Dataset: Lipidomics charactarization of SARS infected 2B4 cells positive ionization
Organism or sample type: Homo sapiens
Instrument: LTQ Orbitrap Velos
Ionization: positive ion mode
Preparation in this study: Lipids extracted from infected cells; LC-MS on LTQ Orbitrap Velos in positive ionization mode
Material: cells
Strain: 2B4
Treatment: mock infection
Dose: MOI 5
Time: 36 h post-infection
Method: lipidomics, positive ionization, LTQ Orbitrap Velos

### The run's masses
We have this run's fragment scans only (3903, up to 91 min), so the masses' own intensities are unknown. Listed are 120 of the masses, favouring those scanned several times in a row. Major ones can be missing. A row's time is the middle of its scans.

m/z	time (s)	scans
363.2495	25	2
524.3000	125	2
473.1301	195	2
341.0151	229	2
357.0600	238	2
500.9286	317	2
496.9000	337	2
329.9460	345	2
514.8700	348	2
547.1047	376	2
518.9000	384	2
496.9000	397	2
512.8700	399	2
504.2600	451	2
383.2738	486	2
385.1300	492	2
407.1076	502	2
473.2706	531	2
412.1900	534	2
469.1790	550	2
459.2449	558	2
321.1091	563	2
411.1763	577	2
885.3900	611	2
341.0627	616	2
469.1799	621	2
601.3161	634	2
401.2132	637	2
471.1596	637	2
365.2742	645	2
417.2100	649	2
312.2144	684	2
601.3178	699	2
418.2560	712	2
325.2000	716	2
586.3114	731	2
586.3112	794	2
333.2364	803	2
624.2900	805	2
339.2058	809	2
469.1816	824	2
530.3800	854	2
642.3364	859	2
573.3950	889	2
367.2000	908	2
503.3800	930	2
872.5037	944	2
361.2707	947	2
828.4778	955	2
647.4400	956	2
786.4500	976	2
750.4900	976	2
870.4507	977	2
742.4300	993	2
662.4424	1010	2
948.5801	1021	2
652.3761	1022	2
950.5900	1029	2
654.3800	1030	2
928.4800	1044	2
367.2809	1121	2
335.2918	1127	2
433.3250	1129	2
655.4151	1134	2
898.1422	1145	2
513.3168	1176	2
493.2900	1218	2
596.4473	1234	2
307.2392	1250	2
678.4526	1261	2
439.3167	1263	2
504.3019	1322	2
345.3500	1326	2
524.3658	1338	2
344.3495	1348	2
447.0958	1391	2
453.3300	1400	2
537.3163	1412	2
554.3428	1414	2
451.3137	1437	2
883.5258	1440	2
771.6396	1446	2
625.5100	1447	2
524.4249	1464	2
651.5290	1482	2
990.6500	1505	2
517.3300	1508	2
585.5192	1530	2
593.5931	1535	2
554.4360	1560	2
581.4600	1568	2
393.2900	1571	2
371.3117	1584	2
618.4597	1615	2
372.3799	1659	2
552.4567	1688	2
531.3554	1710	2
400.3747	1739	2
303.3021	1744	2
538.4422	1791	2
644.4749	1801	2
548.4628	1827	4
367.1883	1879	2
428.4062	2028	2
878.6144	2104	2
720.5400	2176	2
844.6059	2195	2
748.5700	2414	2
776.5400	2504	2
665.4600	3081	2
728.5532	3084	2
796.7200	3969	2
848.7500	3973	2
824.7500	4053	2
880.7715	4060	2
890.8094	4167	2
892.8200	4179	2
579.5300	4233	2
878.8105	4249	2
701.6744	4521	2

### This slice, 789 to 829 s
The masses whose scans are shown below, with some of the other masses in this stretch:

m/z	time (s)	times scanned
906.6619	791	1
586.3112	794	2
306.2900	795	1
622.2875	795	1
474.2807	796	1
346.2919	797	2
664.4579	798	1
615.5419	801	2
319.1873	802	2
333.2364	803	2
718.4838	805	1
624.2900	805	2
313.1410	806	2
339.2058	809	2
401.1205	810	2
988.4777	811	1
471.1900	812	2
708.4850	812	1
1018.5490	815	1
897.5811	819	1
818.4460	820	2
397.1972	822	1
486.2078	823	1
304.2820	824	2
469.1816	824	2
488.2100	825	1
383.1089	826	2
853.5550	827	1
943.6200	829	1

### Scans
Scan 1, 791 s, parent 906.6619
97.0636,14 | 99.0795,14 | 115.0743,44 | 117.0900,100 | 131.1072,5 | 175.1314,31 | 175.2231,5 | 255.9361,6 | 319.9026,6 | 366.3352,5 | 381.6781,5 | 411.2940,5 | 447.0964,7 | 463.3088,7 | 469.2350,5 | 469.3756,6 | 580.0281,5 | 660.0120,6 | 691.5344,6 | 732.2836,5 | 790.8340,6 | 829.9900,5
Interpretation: [M+NH4]+ of C45H92O16, probably CC(O)COC(C)COC(C)COC(C)COC(C)COC(C)COC(C)COC(C)COC(C)COC(C)COC(C)COC(C)COC(C)COC(C)COC(C)CO. Class: Organooxygen compounds.
Structure candidates for C45H92O16 [M+NH4]+, most likely first: CC(O)COC(C)COC(C)COC(C)COC(C)COC(C)COC(C)COC(C)COC(C)COC(C)COC(C)COC(C)COC(C)COC(C)COC(C)CO: 0.73 | something else: 0.27
Annotated peaks: 97.0636 C6H9O+ | 99.0795 C6H11O+ | 115.0743 C6H11O2+ | 117.0900 C6H13O2+ | 175.1314 C9H19O3+ | 366.3352 C23H44NO2+

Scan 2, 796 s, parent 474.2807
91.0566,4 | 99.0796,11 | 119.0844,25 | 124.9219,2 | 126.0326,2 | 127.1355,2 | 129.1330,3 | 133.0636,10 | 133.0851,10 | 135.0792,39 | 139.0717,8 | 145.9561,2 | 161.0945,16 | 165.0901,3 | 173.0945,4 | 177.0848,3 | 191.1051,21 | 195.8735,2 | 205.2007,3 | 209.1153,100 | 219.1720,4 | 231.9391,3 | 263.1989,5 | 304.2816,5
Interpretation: Ion C27H40NO6+, likely [M+NH4]+ of C27H36O6; structure open. Class: Benzene and substituted derivatives.
Annotated peaks: 99.0796 C6H11O+ | 119.0844 C9H11+ | 133.0636 C9H9O+ | 135.0792 C9H11O+ | 161.0945 C11H13O+ | 173.0945 C12H13O+ | 191.1051 C12H15O2+ | 209.1153 C12H17O3+ | 219.1720 C15H23O+ | 263.1989 C17H27O2+

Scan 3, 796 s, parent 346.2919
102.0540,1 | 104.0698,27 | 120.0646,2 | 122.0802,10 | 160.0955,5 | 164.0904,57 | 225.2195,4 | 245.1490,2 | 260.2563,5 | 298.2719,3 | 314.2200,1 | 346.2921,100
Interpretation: The ion is C19H40NO4+.
Annotated peaks: 104.0698 C4H10NO2+ | 122.0802 C4H12NO3+ | 160.0955 C7H14NO3+ (C12H26O lost) | 164.0904 C6H14NO4+ (C13H26 lost) | 225.2195 C15H29O+ (C4H11NO3 lost) | 260.2563 C15H34NO2+ (C4H6O2 lost) | 298.2719 C18H36NO2+ (CH4O2 lost) | 346.2921 C19H40NO4+ (precursor)

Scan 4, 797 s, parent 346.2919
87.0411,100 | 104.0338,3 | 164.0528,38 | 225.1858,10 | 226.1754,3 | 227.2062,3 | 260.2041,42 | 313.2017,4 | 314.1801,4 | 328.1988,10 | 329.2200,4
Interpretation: The ion is C19H40NO4+. A better scan would help confirm this. Much of the strong signal is not assigned to this ion.

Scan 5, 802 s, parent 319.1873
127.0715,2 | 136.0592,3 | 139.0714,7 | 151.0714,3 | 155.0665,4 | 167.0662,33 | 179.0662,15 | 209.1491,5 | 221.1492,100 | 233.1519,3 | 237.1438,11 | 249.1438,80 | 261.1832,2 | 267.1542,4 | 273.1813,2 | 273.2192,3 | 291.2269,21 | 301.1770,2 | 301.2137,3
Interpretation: Ion formula probably C19H27O4+. Much of the strong signal is not assigned to this ion.

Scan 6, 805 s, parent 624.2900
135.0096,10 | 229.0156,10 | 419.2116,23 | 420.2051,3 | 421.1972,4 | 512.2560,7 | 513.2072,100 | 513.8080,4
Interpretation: Not annotated.

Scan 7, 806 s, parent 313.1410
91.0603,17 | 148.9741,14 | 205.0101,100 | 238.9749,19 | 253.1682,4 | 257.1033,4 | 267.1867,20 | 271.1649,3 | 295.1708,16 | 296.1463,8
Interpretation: The ion is C19H21O4+. A better scan would help confirm this. Much of the strong signal is not assigned to this ion.

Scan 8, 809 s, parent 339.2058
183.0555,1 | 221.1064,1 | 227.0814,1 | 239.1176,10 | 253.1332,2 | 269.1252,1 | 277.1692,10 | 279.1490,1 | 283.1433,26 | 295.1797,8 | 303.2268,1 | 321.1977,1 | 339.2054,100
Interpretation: Precursor loses C4H8 to 283.1433. Tentative formulas, best first: C19H32O3P+ 0.23.

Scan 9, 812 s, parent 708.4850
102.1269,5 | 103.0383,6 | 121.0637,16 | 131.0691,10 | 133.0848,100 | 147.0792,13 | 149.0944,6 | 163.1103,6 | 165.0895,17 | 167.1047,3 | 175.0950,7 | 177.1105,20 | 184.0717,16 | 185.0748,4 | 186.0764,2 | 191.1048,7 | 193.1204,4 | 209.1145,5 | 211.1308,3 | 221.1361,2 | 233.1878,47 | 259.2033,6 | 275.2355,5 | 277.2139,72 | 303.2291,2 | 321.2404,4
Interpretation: Ion C36H70NO12+, likely [M+NH4]+ of C36H66O12; structure open.
Structure candidates for C36H66O12 [M+NH4]+, most likely first: Octoxynol-11, CC(C)(C)CC(C)(C)c1ccc(OCCOCCOCCOCCOCCOCCOCCOCCOCCOCCOCCO)cc1: 0.44 | CCCCCCCCc1ccc(OCCOCCOCCOCCOCCOCCOCCOCCOCCOCCOCCO)cc1: 0.20 | something else: 0.36
Annotated peaks: 103.0383 C4H7O3+ | 121.0637 C8H9O+ | 131.0691 C6H11O3+ | 133.0848 C6H13O3+ | 147.0792 C10H11O+ | 149.0944 C10H13O+ | 163.1103 C11H15O+ | 165.0895 C10H13O2+ | 175.0950 C8H15O4+ | 177.1105 C8H17O4+ | 191.1048 C12H15O2+ | 233.1878 C16H25O+ | 259.2033 C18H27O+ | 275.2355 C19H31O+ | 277.2139 C18H29O2+

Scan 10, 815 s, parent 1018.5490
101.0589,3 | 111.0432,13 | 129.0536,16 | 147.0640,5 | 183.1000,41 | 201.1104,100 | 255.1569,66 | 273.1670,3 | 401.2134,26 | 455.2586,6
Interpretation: Ion C50H84NO20+, likely [M+NH4]+ of C50H80O20; structure open.
Structure candidates for C50H80O20 [M+NH4]+, most likely first: O=C1CCCCC(=O)OCCCCOC(=O)CCCCC(=O)OCCCCOC(=O)CCCCC(=O)OCCCCOC(=O)CCCCC(=O)OCCCCOC(=O)CCCCC(=O)OCCCCO1: 0.13 | something else: 0.87
Annotated peaks: 111.0432 C6H7O2+ | 129.0536 C6H9O3+ | 147.0640 C6H11O4+ | 183.1000 C10H15O3+ | 201.1104 C10H17O4+ | 255.1569 C14H23O4+ | 401.2134 C20H33O8+ | 455.2586 C24H39O8+

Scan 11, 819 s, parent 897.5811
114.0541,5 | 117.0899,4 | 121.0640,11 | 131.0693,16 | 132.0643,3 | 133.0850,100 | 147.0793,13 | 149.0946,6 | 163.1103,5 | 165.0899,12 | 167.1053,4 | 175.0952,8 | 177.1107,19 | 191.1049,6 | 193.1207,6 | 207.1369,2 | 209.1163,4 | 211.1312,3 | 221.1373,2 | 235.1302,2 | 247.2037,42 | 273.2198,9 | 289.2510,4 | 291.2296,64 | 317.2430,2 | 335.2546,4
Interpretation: Low-mass fragments fit 165.0899 C10H13O2+, 149.0946 C10H13O+, 133.0850 C6H13O3+, 131.0693 C6H11O3+, 121.0640 C8H9O+. Commonly read as 133.0850 (polyethylene glycol unit), though other structures fit.

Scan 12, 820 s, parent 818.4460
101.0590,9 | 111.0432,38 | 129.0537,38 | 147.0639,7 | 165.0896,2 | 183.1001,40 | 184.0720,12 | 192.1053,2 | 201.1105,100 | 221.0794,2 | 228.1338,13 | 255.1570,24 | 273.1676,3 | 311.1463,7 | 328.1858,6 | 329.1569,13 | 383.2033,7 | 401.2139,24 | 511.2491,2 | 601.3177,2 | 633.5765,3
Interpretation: Ion C40H68NO16+, likely [M+NH4]+ of C40H64O16; structure open.
Structure candidates for C40H64O16 [M+NH4]+, most likely first: O=C1CCCCC(=O)OCCCCOC(=O)CCCCC(=O)OCCCCOC(=O)CCCCC(=O)OCCCCOC(=O)CCCCC(=O)OCCCCO1: 0.36 | something else: 0.64
Annotated peaks: 101.0590 C5H9O2+ | 111.0432 C6H7O2+ | 129.0537 C6H9O3+ | 147.0639 C6H11O4+ | 183.1001 C10H15O3+ | 201.1105 C10H17O4+ | 255.1570 C14H23O4+ | 311.1463 C16H23O6+ | 329.1569 C16H25O7+ | 383.2033 C20H31O7+ | 401.2139 C20H33O8+

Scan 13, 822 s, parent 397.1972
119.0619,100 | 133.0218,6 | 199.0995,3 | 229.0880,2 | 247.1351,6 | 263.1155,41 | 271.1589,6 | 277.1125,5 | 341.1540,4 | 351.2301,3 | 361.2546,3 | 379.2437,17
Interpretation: The ion is C24H29O5+. A better scan would help confirm this. Much of the strong signal is not assigned to this ion.

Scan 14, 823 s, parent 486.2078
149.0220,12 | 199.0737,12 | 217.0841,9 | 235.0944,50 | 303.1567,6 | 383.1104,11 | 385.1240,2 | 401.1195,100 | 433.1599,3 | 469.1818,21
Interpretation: Ion C26H32NO8+, likely [M+NH4]+ of C26H28O8; structure open.
Structure candidates for C26H28O8 [M+NH4]+, most likely first: CC1(C)COC(=O)c2cccc(c2)C(=O)OCC(C)(C)COC(=O)c2cccc(c2)C(=O)OC1: 0.17 | CC1(C)COC(=O)c2ccc(cc2)C(=O)OCC(C)(C)COC(=O)c2ccc(cc2)C(=O)OC1: 0.16 | O=C1OCCCCCOC(=O)c2ccc(cc2)C(=O)OCCCCCOC(=O)c2ccc1cc2: 0.15 | CC1(C)COC(=O)c2ccccc2C(=O)OCC(C)(C)COC(=O)c2ccccc2C(=O)OC1: 0.04 | something else: 0.48
Annotated peaks: 149.0220 C8H5O3+ | 199.0737 C13H11O2+ | 217.0841 C13H13O3+ | 235.0944 C13H15O4+ | 303.1567 C18H23O4+ (C8H9NO4 lost) | 383.1104 C21H19O7+ (C5H13NO lost) | 401.1195 C21H21O8+ (C5H11N lost) | 469.1818 C26H29O8+ (NH3 lost)

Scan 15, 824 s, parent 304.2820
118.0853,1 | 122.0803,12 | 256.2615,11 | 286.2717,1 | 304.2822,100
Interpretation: Tentatively N,N-bis(2-hydroxyethyl)tridecan-1-amine oxide, CCCCCCCCCCCCC[N+]([O-])(CCO)CCO or a related isomer (C17H37NO3, [M+H]+). Class: Organonitrogen compounds.
Structure candidates for C17H37NO3 [M+H]+, most likely first: N,N-bis(2-hydroxyethyl)tridecan-1-amine oxide, CCCCCCCCCCCCC[N+]([O-])(CCO)CCO: 0.39 | something else: 0.61
Annotated peaks: 118.0853 C5H12NO2+ (C12H26O lost) | 122.0803 C4H12NO3+ (C13H26 lost) | 256.2615 C16H34NO+ (CH4O2 lost) | 286.2717 C17H36NO2+ (H2O lost) | 304.2822 C17H38NO3+ (precursor)

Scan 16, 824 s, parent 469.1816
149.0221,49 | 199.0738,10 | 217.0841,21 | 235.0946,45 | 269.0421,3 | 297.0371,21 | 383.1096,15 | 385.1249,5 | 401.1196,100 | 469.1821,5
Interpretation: Appears at about the same time as scan 14, and the two masses fit one molecule, C26H28O8, as [M+NH4]+ there and [M+H]+ here. So this ion is probably C26H29O8+.
Annotated peaks: 149.0221 C8H5O3+ | 199.0738 C13H11O2+ | 217.0841 C13H13O3+ | 235.0946 C13H15O4+ | 297.0371 C16H9O6+ (C10H20O2 lost) | 383.1096 C21H19O7+ (C5H10O lost) | 385.1249 C21H21O7+ (C5H8O lost) | 401.1196 C21H21O8+ (C5H8 lost) | 469.1821 C26H29O8+ (precursor)

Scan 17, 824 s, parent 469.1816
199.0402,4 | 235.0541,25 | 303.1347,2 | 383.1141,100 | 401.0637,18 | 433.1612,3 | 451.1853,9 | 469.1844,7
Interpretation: Comes out with scan 14, and together they fit one molecule, C26H28O8, as [M+NH4]+ there and [M+H]+ here. The ion is then C26H29O8+.

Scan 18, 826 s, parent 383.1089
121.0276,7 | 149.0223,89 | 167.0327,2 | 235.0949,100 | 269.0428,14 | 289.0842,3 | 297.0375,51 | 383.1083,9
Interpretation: Ion formula probably C21H19O7+.
Annotated peaks: 121.0276 C7H5O2+ | 149.0223 C8H5O3+ | 235.0949 C13H15O4+ (C8H4O3 lost) | 269.0428 C15H9O5+ (C6H10O2 lost) | 297.0375 C16H9O6+ (C5H10O lost) | 383.1083 C21H19O7+ (precursor)

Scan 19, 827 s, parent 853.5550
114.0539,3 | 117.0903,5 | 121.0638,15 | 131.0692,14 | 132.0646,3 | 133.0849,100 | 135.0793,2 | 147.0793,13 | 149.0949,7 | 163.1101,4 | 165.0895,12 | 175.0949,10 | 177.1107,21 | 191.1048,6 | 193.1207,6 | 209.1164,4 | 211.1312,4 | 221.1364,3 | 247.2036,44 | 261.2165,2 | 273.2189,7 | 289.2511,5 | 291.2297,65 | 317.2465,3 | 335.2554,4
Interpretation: Low-mass fragments fit 149.0949 C10H13O+, 133.0849 C6H13O3+, 131.0692 C6H11O3+, 121.0638 C8H9O+. Commonly read as 133.0849 (polyethylene glycol unit), though other structures fit.

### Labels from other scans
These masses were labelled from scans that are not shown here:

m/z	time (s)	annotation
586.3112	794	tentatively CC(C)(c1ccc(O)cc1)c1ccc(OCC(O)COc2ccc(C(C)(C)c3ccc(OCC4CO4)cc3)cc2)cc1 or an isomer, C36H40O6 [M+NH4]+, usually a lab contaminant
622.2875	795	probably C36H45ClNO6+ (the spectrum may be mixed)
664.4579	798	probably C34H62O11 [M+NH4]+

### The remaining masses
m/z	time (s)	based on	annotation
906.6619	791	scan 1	likely CC(O)COC(C)COC(C)COC(C)COC(C)COC(C)COC(C)COC(C)COC(C)COC(C)COC(C)COC(C)COC(C)COC(C)COC(C)CO, C45H92O16 [M+NH4]+, usually a lab contaminant
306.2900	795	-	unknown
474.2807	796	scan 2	probably C27H36O6 [M+NH4]+
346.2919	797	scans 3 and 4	C19H40NO4+
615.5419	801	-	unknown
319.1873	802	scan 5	tentatively C19H27O4+ (the spectrum may be mixed)
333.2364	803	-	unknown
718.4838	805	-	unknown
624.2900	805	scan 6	unknown
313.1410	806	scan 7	probably C19H21O4+ (the spectrum may be mixed)
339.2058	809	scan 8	unknown
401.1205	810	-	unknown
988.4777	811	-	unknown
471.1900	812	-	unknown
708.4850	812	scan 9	probably C36H66O12 [M+NH4]+
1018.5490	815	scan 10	probably C50H80O20 [M+NH4]+
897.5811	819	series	likely a PEG-type polymer or detergent, in a series with steps of C2H4O
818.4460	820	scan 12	probably C40H64O16 [M+NH4]+
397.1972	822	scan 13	probably C24H29O5+ (the spectrum may be mixed)
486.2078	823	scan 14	probably C26H28O8 [M+NH4]+
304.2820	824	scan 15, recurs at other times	tentatively N,N-bis(2-hydroxyethyl)tridecan-1-amine oxide or an isomer, C17H37NO3 [M+H]+, usually a lab contaminant (perhaps background, or a peak's tail)
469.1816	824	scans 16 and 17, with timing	probably [M+H]+ of the molecule that gives 486.2078 (C26H28O8)
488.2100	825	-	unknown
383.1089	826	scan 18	tentatively C21H19O7+
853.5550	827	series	likely a PEG-type polymer or detergent, in a series with steps of C2H4O
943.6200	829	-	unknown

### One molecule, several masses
- At 823 s, 2 masses probably come from one molecule, C26H28O8: 486.2078 [M+NH4]+ and 469.1816 [M+H]+.